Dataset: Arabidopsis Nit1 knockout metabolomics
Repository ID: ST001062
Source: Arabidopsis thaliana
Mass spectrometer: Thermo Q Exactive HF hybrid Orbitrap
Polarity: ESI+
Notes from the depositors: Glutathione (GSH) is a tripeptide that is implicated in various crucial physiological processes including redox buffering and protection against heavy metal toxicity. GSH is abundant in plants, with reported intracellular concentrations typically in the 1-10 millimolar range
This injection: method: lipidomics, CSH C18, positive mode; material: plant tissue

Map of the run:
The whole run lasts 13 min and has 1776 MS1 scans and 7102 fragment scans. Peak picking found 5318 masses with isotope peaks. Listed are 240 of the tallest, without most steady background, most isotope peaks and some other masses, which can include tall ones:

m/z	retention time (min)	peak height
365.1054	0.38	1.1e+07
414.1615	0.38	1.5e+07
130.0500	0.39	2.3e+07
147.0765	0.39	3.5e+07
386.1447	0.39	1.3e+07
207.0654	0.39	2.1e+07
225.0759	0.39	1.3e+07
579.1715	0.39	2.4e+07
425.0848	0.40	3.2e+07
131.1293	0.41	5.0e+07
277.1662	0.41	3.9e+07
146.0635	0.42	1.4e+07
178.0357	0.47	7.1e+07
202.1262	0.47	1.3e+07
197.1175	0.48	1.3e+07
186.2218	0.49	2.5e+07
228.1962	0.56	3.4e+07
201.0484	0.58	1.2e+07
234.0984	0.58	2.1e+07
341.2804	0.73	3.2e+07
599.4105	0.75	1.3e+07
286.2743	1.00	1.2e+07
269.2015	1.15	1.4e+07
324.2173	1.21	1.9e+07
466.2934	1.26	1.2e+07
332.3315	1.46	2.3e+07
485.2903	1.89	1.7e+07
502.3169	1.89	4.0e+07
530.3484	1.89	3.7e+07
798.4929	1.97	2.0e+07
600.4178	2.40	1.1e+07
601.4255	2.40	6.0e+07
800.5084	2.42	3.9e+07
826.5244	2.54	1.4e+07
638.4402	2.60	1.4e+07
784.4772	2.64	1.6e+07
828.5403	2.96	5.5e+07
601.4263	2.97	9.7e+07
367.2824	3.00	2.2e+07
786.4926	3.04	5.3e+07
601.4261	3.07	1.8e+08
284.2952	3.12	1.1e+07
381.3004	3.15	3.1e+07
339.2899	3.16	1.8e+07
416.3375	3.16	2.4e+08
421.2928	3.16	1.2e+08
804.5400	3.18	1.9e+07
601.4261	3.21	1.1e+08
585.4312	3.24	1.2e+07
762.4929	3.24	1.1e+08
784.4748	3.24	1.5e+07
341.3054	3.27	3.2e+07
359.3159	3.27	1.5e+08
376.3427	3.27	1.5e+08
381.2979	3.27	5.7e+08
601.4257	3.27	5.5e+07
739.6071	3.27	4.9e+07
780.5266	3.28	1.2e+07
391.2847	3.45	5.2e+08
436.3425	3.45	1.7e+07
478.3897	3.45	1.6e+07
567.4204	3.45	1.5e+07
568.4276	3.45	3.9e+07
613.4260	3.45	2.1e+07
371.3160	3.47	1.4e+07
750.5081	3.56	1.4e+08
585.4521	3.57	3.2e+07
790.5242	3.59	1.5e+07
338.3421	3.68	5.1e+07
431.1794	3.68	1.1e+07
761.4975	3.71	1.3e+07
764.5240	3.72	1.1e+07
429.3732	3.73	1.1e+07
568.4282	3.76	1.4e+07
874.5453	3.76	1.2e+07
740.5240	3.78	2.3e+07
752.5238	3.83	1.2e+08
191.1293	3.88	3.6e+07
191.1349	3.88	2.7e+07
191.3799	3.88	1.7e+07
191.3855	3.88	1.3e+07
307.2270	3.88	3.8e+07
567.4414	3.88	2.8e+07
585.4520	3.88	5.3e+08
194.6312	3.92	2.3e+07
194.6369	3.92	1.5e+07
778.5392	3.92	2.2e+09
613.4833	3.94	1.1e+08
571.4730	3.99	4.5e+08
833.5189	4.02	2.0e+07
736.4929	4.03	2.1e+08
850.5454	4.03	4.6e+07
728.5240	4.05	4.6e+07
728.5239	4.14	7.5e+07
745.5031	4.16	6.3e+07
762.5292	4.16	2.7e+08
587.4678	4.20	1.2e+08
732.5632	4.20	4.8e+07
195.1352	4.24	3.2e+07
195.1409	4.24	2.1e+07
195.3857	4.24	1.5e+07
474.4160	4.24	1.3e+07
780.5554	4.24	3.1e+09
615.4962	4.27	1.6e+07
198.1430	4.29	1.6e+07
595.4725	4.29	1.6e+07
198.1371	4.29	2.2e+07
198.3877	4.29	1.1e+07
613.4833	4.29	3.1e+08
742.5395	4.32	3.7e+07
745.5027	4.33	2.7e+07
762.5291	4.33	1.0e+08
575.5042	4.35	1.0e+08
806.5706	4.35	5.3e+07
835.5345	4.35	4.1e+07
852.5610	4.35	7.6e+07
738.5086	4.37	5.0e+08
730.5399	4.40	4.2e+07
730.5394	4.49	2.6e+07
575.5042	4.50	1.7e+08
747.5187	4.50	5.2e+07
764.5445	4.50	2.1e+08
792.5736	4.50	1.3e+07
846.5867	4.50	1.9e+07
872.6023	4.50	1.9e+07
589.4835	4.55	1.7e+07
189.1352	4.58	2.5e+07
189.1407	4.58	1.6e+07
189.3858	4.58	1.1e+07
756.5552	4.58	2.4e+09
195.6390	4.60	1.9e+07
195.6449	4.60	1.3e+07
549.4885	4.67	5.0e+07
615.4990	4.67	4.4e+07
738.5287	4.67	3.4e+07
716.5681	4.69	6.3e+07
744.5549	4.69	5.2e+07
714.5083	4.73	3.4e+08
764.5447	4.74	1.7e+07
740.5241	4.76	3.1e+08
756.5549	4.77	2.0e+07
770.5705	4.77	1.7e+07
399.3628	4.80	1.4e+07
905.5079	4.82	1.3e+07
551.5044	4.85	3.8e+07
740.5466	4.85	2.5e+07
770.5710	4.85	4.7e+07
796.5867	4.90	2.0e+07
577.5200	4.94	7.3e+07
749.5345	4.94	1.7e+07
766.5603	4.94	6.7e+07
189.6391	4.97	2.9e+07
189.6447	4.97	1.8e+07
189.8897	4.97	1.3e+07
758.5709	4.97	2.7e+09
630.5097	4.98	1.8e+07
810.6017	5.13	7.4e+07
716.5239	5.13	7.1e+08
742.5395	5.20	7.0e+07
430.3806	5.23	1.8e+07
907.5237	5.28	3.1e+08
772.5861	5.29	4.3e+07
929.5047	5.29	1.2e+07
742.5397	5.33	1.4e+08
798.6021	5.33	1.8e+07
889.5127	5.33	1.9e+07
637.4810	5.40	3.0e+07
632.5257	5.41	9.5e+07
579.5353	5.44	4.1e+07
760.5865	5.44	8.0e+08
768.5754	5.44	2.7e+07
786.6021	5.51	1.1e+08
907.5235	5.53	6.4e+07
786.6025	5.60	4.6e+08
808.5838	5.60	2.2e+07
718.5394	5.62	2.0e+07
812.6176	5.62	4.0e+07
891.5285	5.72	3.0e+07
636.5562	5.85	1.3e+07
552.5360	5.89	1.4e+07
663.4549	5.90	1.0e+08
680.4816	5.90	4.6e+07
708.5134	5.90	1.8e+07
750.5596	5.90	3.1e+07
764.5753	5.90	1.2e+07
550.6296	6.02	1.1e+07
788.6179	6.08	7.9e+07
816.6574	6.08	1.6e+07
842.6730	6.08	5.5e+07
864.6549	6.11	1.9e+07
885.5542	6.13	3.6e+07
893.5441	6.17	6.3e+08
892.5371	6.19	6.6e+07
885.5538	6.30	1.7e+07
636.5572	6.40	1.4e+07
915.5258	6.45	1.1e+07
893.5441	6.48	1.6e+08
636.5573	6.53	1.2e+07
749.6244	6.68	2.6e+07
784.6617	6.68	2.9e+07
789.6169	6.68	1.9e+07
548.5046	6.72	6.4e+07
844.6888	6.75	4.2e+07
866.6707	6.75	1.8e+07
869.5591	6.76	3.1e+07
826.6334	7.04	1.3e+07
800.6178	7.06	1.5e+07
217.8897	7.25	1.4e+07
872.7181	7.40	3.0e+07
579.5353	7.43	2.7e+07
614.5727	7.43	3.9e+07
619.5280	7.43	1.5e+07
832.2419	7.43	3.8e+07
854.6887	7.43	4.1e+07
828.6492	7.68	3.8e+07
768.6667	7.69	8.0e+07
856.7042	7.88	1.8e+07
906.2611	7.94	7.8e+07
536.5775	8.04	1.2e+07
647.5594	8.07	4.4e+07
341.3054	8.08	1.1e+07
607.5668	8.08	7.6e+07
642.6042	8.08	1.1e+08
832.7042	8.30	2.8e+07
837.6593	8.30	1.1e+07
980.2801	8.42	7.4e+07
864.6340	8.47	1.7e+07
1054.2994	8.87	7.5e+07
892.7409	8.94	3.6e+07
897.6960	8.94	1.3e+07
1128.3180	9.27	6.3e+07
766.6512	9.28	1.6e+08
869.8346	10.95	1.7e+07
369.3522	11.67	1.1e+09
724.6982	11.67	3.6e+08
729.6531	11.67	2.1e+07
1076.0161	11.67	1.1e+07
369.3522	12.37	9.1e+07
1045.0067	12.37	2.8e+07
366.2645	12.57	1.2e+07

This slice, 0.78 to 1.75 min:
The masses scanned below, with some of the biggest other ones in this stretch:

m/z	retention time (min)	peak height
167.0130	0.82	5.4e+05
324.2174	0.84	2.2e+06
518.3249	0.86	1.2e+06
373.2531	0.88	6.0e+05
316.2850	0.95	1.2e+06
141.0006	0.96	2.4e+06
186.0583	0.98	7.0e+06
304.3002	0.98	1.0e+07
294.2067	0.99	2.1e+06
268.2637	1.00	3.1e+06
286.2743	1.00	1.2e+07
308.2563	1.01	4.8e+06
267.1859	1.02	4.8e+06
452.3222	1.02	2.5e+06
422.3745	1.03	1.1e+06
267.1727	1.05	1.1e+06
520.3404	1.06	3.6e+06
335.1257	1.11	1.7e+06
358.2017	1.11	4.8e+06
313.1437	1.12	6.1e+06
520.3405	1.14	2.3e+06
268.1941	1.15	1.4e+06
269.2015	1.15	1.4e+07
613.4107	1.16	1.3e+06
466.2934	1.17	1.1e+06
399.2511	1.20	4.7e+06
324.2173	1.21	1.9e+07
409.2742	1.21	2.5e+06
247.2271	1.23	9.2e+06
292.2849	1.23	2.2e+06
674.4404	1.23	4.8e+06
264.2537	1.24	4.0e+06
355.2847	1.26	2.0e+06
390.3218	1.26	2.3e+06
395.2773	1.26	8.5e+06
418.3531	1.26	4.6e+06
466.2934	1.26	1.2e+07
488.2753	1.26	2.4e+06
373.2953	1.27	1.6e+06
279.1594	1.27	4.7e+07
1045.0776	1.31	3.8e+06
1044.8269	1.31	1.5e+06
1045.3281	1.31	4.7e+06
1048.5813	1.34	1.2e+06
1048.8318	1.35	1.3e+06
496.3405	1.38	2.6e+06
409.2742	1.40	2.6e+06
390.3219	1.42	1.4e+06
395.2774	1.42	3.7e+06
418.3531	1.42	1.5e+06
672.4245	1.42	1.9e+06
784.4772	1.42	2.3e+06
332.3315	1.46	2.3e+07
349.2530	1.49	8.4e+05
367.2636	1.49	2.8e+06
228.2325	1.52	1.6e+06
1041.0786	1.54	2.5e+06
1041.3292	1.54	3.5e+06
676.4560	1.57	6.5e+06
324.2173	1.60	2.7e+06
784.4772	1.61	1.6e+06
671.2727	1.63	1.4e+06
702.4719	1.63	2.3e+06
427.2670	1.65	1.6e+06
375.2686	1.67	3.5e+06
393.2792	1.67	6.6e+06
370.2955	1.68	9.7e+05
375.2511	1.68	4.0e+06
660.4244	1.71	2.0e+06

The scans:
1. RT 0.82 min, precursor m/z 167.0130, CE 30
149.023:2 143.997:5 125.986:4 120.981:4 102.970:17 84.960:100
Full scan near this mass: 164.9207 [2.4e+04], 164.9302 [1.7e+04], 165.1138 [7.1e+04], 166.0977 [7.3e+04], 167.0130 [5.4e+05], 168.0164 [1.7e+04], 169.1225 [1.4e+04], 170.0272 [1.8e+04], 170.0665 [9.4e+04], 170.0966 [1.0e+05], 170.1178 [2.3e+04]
Likely inorganic or metal-containing ion. (p = 0.80)

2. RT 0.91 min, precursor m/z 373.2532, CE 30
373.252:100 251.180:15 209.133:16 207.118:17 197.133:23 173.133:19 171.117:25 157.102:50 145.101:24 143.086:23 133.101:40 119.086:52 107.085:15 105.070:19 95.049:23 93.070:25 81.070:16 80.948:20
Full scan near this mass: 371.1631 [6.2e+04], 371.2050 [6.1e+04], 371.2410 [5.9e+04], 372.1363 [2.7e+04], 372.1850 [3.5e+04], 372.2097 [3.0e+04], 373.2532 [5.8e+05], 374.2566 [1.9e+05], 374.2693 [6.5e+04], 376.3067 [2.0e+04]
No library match. Tentative formulas, best first: C27H33O+, score 0.82. If C27H33O+: assigned product ions: 251.180 C19H23+, 209.133 C16H17+, 207.118 C16H15+, 197.133 C15H17+, 173.133 C13H17+, 171.117 C13H15+, 157.102 C12H13+, 145.101 C11H13+, 143.086 C11H11+, 133.101 C10H13+, 119.086 C9H11+, 107.085 C8H11+, 105.070 C8H9+, 95.049 C6H7O+, 93.070 C7H9+, 81.070 C6H9+.

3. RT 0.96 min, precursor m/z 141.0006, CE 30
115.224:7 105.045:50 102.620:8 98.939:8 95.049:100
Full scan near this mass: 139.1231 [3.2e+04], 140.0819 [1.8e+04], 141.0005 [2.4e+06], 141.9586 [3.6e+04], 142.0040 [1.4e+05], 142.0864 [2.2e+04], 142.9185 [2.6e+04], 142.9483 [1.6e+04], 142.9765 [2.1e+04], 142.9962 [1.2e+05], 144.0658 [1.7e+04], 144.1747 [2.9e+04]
The ion is C6H5O2S+. This scan alone may not settle the call. Much of the strong signal is not assigned to this ion.

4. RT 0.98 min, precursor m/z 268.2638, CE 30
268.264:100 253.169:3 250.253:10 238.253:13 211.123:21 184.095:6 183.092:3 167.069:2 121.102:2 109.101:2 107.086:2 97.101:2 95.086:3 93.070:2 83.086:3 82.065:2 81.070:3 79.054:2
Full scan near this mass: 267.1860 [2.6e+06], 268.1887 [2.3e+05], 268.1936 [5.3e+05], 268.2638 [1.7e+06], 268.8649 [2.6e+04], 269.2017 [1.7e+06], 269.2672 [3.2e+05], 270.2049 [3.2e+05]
The ion is C17H34NO+. (p = 0.99).
Assigned peaks: 79.054: C6H7+; 81.070: C6H9+; 82.065: C5H8N+; 83.086: C6H11+; 93.070: C7H9+; 95.086: C7H11+; 97.101: C7H13+; 107.086: C8H11+; 109.101: C8H13+; 121.102: C9H13+; 238.253: C16H32N+; 250.253: C17H32N+; 268.264: precursor

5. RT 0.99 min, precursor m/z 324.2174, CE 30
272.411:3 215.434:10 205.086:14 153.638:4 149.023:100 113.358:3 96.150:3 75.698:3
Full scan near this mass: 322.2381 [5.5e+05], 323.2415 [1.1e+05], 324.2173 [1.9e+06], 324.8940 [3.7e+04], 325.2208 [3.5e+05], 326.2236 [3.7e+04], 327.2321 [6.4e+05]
Ion C18H30NO4+, likely [M+NH4]+ of C18H26O4; structure open. (p = 0.98).
Assigned peaks: 149.023: C8H5O3+
Structure candidates for C18H26O4 [M+NH4]+, most likely first: 0.18 1-O-butyl 2-O-hexyl benzene-1,2-dicarboxylate, CCCCCCOC(=O)c1ccccc1C(=O)OCCCC; 0.82 something else

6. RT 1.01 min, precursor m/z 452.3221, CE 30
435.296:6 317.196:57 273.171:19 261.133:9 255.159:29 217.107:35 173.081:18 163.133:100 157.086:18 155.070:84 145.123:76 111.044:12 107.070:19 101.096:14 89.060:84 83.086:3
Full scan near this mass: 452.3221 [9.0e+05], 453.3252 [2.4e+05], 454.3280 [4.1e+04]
Likely Bis[2-(2-butoxyethoxy)ethyl] hexandioate, CCCCOCCOCCOC(=O)CCCCC(=O)OCCOCCOCCCC (C22H42O8, [M+NH4]+). (p = 0.70).
Assigned peaks: 89.060: C4H9O2+; 101.096: C6H13O+ (piece *CCOCCCC); 107.070: C4H11O3+; 111.044: C6H7O2+; 145.123: C8H17O2+ (piece *CCOCCOCCCC); 155.070: C8H11O3+; 157.086: C8H13O3+; 163.133: C8H19O3+ (piece *OCCOCCOCCCC); 173.081: C8H13O4+; 217.107: C10H17O5+; 435.296: C22H43O8+
Structure candidates for C22H42O8 [M+NH4]+, most likely first: 0.70 Bis[2-(2-butoxyethoxy)ethyl] hexandioate, CCCCOCCOCCOC(=O)CCCCC(=O)OCCOCCOCCCC; 0.03 bis[2-(2-butoxyethoxy)ethyl] 2-propylpropanedioate, CCCCOCCOCCOC(=O)C(CCC)C(=O)OCCOCCOCCCC; 0.27 something else

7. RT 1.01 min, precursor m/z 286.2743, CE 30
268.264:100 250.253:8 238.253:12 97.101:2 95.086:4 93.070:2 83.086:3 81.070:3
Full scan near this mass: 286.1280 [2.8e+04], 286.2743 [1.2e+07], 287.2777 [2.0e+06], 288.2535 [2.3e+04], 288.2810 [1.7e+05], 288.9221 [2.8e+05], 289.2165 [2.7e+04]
Ion C17H36NO2+, likely [M+H]+ of C17H35NO2; structure open. (p = 1.00). Class: Organooxygen compounds.
Assigned peaks: 238.253: C16H32N+; 250.253: C17H32N+; 268.264: C17H34NO+

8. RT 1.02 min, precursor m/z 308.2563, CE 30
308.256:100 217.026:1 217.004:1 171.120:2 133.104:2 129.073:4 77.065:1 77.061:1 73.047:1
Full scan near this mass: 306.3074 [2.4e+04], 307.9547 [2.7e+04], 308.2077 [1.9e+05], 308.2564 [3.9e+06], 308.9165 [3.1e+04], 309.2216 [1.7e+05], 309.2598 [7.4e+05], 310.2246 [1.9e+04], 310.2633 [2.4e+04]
Elutes with scan 7, and the two masses fit one molecule, C17H35NO2, as [M+H]+ there and [M+Na]+ here. The ion is then C17H35NNaO2+.

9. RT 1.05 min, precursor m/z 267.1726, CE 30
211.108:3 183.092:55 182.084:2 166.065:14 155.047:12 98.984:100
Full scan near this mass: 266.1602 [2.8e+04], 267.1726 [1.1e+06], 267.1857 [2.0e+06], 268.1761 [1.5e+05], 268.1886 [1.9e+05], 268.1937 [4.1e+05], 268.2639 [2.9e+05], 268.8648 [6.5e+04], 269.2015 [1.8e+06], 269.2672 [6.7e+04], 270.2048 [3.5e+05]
Likely Tributyl phosphate, CCCCOP(=O)(OCCCC)OCCCC (C12H27O4P, [M+H]+). (p = 0.86) The spectrum may be mixed.
Assigned peaks: 98.984: H4O4P+; 155.047: C4H12O4P+
Structure candidates for C12H27O4P [M+H]+, most likely first: 0.86 Tributyl phosphate, CCCCOP(=O)(OCCCC)OCCCC; 0.09 Triisobutyl phosphate, CC(C)COP(=O)(OCC(C)C)OCC(C)C; 0.05 something else

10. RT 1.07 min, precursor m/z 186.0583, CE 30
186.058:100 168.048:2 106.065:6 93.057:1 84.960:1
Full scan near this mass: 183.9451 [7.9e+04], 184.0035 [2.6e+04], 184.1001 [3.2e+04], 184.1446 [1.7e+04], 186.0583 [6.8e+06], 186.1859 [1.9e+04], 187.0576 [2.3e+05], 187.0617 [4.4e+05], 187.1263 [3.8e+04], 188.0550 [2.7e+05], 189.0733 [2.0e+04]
Ion formula probably C8H12NO2S+. (p = 0.62).
Assigned peaks: 93.057: C6H7N+•; 106.065: C7H8N+; 168.048: C8H10NOS+; 186.058: precursor

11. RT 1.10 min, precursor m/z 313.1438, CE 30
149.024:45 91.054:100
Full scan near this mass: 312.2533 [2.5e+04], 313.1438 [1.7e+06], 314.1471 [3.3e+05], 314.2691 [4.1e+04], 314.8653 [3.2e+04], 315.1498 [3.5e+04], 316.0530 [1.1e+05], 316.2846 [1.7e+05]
Benzyl butyl phthalate, CCCCOC(=O)c1ccccc1C(=O)OCc1ccccc1 or a close isomer (C19H20O4, [M+H]+). (p = 0.97). Class: Benzene and substituted derivatives.
Assigned peaks: 91.054: C7H7+; 149.024: C8H5O3+

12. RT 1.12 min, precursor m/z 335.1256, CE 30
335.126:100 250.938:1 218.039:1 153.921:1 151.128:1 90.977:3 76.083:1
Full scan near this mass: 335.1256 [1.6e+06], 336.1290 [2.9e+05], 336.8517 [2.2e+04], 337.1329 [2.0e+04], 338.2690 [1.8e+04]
Elutes with scan 11, and the two masses fit one molecule, C19H20O4, as [M+H]+ there and [M+Na]+ here. The ion is then C19H20NaO4+.

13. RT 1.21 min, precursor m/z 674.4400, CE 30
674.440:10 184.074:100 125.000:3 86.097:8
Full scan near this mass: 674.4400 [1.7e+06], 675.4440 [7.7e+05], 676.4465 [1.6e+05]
Ion formula probably C35H65NO9P+. (p = 0.90).
Assigned peaks: 86.097: C5H12N+; 184.074: C5H15NO4P+; 674.440: precursor

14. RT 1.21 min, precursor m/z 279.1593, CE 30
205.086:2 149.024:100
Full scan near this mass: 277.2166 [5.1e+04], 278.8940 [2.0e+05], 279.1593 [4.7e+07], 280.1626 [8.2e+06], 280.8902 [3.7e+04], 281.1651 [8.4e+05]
[M+H]+ of C16H22O4; a weak lead is Dibutyl phthalate, CCCCOC(=O)c1ccccc1C(=O)OCCCC or something close to it. (p = 0.61).
Assigned peaks: 149.024: C8H5O3+
Structure candidates for C16H22O4 [M+H]+, most likely first: 0.48 Dibutyl phthalate, CCCCOC(=O)c1ccccc1C(=O)OCCCC; 0.07 Diisobutyl phthalate, CC(C)COC(=O)c1ccccc1C(=O)OCC(C)C; 0.05 Octyl hydrogen phthalate, CCCCCCCCOC(=O)c1ccccc1C(=O)O; 0.40 something else

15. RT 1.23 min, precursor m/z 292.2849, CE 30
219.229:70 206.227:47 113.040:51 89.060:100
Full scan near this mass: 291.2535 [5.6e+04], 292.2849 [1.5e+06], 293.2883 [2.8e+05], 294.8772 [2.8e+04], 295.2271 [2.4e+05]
Ion formula probably C16H38NO3+. This scan alone may not settle the call.

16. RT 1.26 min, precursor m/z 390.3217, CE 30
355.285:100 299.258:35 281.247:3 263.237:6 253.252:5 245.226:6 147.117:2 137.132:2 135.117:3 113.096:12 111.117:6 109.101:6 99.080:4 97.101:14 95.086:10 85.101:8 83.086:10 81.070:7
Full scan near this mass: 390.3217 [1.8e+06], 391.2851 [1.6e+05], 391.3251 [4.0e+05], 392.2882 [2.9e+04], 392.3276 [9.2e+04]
Probably MG 18:1;O, C21H40O5, as [M+NH4]+. (p = 0.72).
Assigned peaks: 81.070: C6H9+; 83.086: C6H11+; 85.101: C6H13+; 95.086: C7H11+; 97.101: C7H13+; 99.080: C6H11O+; 109.101: C8H13+; 111.117: C8H15+; 113.096: C7H13O+; 245.226: C18H29+; 253.252: C17H33O+; 263.237: C18H31O+; 299.258: C18H35O3+; 355.285: C21H39O4+

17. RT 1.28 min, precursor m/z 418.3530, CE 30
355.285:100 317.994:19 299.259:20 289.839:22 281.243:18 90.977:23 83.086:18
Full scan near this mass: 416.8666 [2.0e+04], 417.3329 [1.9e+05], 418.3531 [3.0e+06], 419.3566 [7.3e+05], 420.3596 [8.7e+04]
Ion formula probably C23H48NO5+. (p = 0.59).
Assigned peaks: 83.086: C6H11+; 299.259: C18H35O3+; 355.285: C21H39O4+
Structure candidates for C23H44O5 [M+NH4]+, most likely first: 0.22 diethyl 8-hydroxy-2,2,14,14-tetramethylpentadecanedioate, CCOC(=O)C(C)(C)CCCCCC(O)CCCCCC(C)(C)C(=O)OCC; 0.78 something else

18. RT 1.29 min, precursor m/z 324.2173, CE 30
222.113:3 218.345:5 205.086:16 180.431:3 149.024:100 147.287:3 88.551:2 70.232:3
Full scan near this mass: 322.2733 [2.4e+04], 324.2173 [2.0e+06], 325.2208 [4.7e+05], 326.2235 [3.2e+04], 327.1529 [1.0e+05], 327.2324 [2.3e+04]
The ion is C18H30NO4+. (p = 0.96).
Assigned peaks: 149.024: C8H5O3+

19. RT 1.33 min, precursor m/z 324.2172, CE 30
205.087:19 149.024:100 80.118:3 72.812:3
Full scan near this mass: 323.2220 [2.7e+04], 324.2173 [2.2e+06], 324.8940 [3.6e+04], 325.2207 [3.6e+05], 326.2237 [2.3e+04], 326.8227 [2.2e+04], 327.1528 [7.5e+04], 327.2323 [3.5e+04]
Ion C18H30NO4+, likely [M+NH4]+ of C18H26O4; structure open. (p = 0.98). Class: Benzene and substituted derivatives.
Assigned peaks: 149.024: C8H5O3+
Structure candidates for C18H26O4 [M+NH4]+, most likely first: 0.18 1-O-butyl 2-O-hexyl benzene-1,2-dicarboxylate, CCCCCCOC(=O)c1ccccc1C(=O)OCCCC; 0.82 something else

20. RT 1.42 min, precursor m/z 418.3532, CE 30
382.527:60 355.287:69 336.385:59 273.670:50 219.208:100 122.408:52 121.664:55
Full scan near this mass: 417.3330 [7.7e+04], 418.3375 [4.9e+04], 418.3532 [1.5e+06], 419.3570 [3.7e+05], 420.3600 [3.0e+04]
Ion formula probably C23H48NO5+. This scan alone may not settle the call. Much of the strong signal is not assigned to this ion.

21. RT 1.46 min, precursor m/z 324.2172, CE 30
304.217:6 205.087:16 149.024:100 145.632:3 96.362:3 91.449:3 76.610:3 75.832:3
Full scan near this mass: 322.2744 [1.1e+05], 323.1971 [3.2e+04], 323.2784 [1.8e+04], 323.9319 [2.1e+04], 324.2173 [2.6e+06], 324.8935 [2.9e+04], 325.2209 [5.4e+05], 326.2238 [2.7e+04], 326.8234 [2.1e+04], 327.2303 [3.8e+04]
Ion C18H30NO4+, likely [M+NH4]+ of C18H26O4; structure open. (p = 0.96).
Assigned peaks: 149.024: C8H5O3+
Structure candidates for C18H26O4 [M+NH4]+, most likely first: 0.13 1-O-butyl 2-O-hexyl benzene-1,2-dicarboxylate, CCCCCCOC(=O)c1ccccc1C(=O)OCCCC; 0.87 something else

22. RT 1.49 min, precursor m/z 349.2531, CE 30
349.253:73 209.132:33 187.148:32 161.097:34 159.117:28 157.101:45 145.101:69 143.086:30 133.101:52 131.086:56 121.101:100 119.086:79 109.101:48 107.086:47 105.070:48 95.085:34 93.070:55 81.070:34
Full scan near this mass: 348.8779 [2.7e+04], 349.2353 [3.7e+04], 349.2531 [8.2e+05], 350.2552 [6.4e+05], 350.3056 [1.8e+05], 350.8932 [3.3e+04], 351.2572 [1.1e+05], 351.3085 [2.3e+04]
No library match. No confident formula. Fragments with one fitting formula: 159.117 C12H15+, 157.101 C12H13+, 145.101 C11H13+, 133.101 C10H13+, 131.086 C10H11+, 121.101 C9H13+, 119.086 C9H11+, 109.101 C8H13+, 107.086 C8H11+, 105.070 C8H9+, 95.085 C7H11+, 93.070 C7H9+, 81.070 C6H9+.

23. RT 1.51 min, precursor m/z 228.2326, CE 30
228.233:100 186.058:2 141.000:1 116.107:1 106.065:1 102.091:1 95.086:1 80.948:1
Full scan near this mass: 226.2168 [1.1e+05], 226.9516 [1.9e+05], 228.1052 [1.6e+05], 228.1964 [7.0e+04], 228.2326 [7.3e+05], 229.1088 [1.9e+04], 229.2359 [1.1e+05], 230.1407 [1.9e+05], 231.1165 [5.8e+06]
Ion C14H30NO+, likely [M+H]+ of C14H29NO; structure open.

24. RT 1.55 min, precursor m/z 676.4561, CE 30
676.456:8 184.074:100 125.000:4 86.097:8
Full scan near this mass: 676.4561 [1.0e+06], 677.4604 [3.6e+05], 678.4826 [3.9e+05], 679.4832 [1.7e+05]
Ion formula probably C35H67NO9P+.
Assigned peaks: 86.097: C5H12N+; 184.074: C5H15NO4P+; 676.456: precursor

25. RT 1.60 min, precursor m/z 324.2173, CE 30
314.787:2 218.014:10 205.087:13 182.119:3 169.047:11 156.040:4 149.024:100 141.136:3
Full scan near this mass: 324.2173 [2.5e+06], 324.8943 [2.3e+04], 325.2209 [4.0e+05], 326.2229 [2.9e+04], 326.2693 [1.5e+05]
Ion C18H30NO4+, likely [M+NH4]+ of C18H26O4; structure open. (p = 0.81).
Assigned peaks: 149.024: C8H5O3+
Structure candidates for C18H26O4 [M+NH4]+, most likely first: 0.12 1-O-butyl 2-O-hexyl benzene-1,2-dicarboxylate, CCCCCCOC(=O)c1ccccc1C(=O)OCCCC; 0.88 something else

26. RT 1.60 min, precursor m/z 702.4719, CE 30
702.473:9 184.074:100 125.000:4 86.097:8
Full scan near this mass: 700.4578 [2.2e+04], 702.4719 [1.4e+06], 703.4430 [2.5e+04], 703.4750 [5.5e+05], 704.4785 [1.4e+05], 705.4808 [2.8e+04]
Ion formula probably C37H69NO9P+.
Assigned peaks: 86.097: C5H12N+; 125.000: C2H6O4P+; 184.074: C5H15NO4P+; 702.473: precursor

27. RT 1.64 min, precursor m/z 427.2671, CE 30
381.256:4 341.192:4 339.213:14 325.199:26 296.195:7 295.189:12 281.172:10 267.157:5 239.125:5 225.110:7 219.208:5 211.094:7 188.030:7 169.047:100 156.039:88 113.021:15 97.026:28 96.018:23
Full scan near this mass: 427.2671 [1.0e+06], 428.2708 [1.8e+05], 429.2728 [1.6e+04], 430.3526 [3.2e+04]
Ion formula probably C21H40NaO7+. This scan alone may not settle the call. (p = 0.73).
Assigned peaks: 97.026: C3H6NaO2+; 113.021: C3H6NaO3+; 169.047: C6H10NaO4+; 211.094: C9H16NaO4+; 225.110: C10H18NaO4+; 239.125: C11H20NaO4+; 267.157: C13H24NaO4+; 281.172: C14H26NaO4+; 295.189: C15H28NaO4+; 325.199: C16H30NaO5+

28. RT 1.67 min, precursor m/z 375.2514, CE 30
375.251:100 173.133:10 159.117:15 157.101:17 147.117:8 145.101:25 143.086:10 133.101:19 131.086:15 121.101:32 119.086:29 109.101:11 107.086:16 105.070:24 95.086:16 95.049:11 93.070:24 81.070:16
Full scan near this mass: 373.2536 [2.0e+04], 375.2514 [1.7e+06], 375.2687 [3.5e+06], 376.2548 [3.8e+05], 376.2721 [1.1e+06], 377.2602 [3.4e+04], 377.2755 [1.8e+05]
Ion C21H36NaO4+, likely [M+Na]+ of C21H36O4; structure open. (p = 0.85) The spectrum may be mixed.
Assigned peaks: 81.070: C6H9+; 93.070: C7H9+; 95.049: C6H7O+; 95.086: C7H11+; 105.070: C8H9+; 107.086: C8H11+; 109.101: C8H13+; 119.086: C9H11+; 121.101: C9H13+; 131.086: C10H11+; 133.101: C10H13+; 143.086: C11H11+; 145.101: C11H13+; 147.117: C11H15+; 157.101: C12H13+; 159.117: C12H15+; 173.133: C13H17+; 375.251: precursor

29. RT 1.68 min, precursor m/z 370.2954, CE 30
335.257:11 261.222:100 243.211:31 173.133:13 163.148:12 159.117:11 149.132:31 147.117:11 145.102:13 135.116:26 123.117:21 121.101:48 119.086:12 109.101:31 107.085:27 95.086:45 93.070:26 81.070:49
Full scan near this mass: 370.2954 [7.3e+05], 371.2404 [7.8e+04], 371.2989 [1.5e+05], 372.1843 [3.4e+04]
Comes out with scan 28, and together they fit one molecule, C21H36O4, as [M+Na]+ there and [M+NH4]+ here. Level 3: C21H36O4 | [M+NH4]+ | MG 18:3 or isomer.
Assigned peaks: 81.070: C6H9+; 93.070: C7H9+; 95.086: C7H11+; 107.085: C8H11+; 109.101: C8H13+; 119.086: C9H11+; 121.101: C9H13+; 123.117: C9H15+; 135.116: C10H15+; 145.102: C11H13+; 147.117: C11H15+; 149.132: C11H17+; 159.117: C12H15+; 173.133: C13H17+; 243.211: C18H27+; 261.222: C18H29O+

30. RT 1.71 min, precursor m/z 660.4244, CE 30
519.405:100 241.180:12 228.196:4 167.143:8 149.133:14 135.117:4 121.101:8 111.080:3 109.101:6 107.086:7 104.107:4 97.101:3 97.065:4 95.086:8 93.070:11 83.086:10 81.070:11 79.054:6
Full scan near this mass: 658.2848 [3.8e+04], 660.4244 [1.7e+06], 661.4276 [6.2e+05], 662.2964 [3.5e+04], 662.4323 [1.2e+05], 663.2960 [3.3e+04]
The ion is C34H63NO9P+. (p = 0.92).
Assigned peaks: 79.054: C6H7+; 81.070: C6H9+; 83.086: C6H11+; 93.070: C7H9+; 95.086: C7H11+; 107.086: C8H11+; 109.101: C8H13+; 121.101: C9H13+; 135.117: C10H15+; 149.133: C11H17+; 167.143: C11H19O+; 228.196: C13H26NO2+; 241.180: C14H25O3+; 519.405: C32H55O5+

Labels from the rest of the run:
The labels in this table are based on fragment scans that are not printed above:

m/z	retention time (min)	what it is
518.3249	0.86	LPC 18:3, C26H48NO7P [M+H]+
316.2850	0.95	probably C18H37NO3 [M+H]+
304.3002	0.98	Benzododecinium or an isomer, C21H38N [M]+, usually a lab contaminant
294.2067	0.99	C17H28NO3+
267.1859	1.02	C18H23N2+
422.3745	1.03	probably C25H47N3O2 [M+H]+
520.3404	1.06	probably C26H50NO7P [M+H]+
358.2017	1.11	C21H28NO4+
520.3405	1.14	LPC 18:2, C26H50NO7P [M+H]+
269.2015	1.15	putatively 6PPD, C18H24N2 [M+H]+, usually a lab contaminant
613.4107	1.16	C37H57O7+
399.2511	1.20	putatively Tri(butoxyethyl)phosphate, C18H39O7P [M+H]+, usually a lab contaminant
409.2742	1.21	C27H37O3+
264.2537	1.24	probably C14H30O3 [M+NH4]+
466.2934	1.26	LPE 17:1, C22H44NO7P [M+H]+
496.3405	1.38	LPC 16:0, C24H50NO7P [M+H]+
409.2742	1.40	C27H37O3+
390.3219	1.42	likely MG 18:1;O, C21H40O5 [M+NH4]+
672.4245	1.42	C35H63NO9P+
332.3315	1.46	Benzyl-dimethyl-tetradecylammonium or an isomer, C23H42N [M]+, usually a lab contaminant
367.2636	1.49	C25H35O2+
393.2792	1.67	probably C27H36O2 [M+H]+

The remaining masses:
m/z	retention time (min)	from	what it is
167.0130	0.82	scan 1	probably an inorganic or metal-containing ion
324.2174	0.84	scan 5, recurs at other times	probably C18H26O4 [M+NH4]+ (perhaps background, or a peak's tail)
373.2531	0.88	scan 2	no label
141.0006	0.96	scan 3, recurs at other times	probably C6H5O2S+ (the spectrum may be mixed) (perhaps background, or a peak's tail)
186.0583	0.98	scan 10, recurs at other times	tentatively C8H12NO2S+ (perhaps background, or a peak's tail)
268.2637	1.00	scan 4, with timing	probably [M+H-H2O]+ of the molecule that gives 286.2743 (C17H35NO2)
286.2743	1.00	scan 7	probably C17H35NO2 [M+H]+
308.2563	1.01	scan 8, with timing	probably [M+Na]+ of the molecule that gives 286.2743 (C17H35NO2)
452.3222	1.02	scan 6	likely Bis[2-(2-butoxyethoxy)ethyl] hexandioate, C22H42O8 [M+NH4]+, usually a lab contaminant
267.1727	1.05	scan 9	likely Tributyl phosphate, C12H27O4P [M+H]+ (the spectrum may be mixed), usually a lab contaminant
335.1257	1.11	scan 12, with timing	probably [M+Na]+ of the molecule that gives 313.1437 (Benzyl butyl phthalate or an isomer), usually a lab contaminant
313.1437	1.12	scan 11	Benzyl butyl phthalate or an isomer, C19H20O4 [M+H]+, usually a lab contaminant
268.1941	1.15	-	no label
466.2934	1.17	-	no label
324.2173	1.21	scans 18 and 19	probably C18H26O4 [M+NH4]+
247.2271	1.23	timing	probably [M+H]+ of the molecule that gives 264.2537 (C14H30O3)
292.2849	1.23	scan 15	tentatively C16H38NO3+
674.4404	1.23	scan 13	tentatively C35H65NO9P+
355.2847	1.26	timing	probably [M+H-H2O]+ of the molecule that gives 390.3218 (likely MG 18:1;O)
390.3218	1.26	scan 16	likely MG 18:1;O, C21H40O5 [M+NH4]+
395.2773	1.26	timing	probably [M+Na]+ of the molecule that gives 390.3218 (likely MG 18:1;O)
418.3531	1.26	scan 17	tentatively C23H48NO5+
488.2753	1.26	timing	probably [M+Na]+ of the molecule that gives 466.2934 (LPE 17:1)
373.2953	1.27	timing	probably [M+H]+ of the molecule that gives 390.3218 (likely MG 18:1;O)
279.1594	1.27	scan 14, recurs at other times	tentatively Dibutyl phthalate or an isomer, C16H22O4 [M+H]+, usually a lab contaminant (perhaps background, or a peak's tail)
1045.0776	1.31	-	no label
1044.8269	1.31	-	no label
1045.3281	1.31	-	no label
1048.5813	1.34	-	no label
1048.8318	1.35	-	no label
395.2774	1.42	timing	probably [M+Na]+ of the molecule that gives 390.3219 (likely MG 18:1;O)
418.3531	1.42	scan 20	tentatively C23H48NO5+ (the spectrum may be mixed)
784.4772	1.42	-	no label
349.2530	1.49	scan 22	no label
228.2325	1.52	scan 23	probably C14H29NO [M+H]+
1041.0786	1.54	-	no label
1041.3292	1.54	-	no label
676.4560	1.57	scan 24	tentatively C35H67NO9P+
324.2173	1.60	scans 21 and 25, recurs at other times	probably C18H26O4 [M+NH4]+ (perhaps background, or a peak's tail)
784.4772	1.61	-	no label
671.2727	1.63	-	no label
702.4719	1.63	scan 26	tentatively C37H69NO9P+
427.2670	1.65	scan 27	tentatively C21H40NaO7+
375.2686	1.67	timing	probably [M+H-H2O]+ of the molecule that gives 393.2792 (C27H36O2)
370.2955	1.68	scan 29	tentatively MG 18:3 or an isomer, C21H36O4 [M+NH4]+
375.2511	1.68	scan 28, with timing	probably [M+Na]+ of the molecule that gives 370.2955 (tentatively MG 18:3 or an isomer)
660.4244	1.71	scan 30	C34H63NO9P+

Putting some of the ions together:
- At 1.00 min, 3 masses probably come from one molecule, C17H35NO2: 286.2743 [M+H]+, 308.2563 [M+Na]+ and 268.2637 [M+H-H2O]+.
- At 1.12 min, 2 masses probably come from one molecule, Benzyl butyl phthalate or an isomer (C19H20O4), usually a lab contaminant: 313.1437 [M+H]+ and 335.1257 [M+Na]+.
- At 1.24 min, 2 masses probably come from one molecule, C14H30O3: 264.2537 [M+NH4]+ and 247.2271 [M+H]+.
- At 1.26 min, 4 masses probably come from one molecule, likely MG 18:1;O (C21H40O5): 390.3218 [M+NH4]+, 373.2953 [M+H]+, 395.2773 [M+Na]+ and 355.2847 [M+H-H2O]+.
- At 1.26 min, 2 masses probably come from one molecule, LPE 17:1 (C22H44NO7P): 466.2934 [M+H]+ and 488.2753 [M+Na]+.
- At 1.42 min, 2 masses probably come from one molecule, likely MG 18:1;O (C21H40O5): 390.3219 [M+NH4]+ and 395.2774 [M+Na]+.
- At 1.67 min, 2 masses probably come from one molecule, C27H36O2: 393.2792 [M+H]+ and 375.2686 [M+H-H2O]+.
- At 1.68 min, 2 masses probably come from one molecule, tentatively MG 18:3 or an isomer (C21H36O4): 370.2955 [M+NH4]+ and 375.2511 [M+Na]+.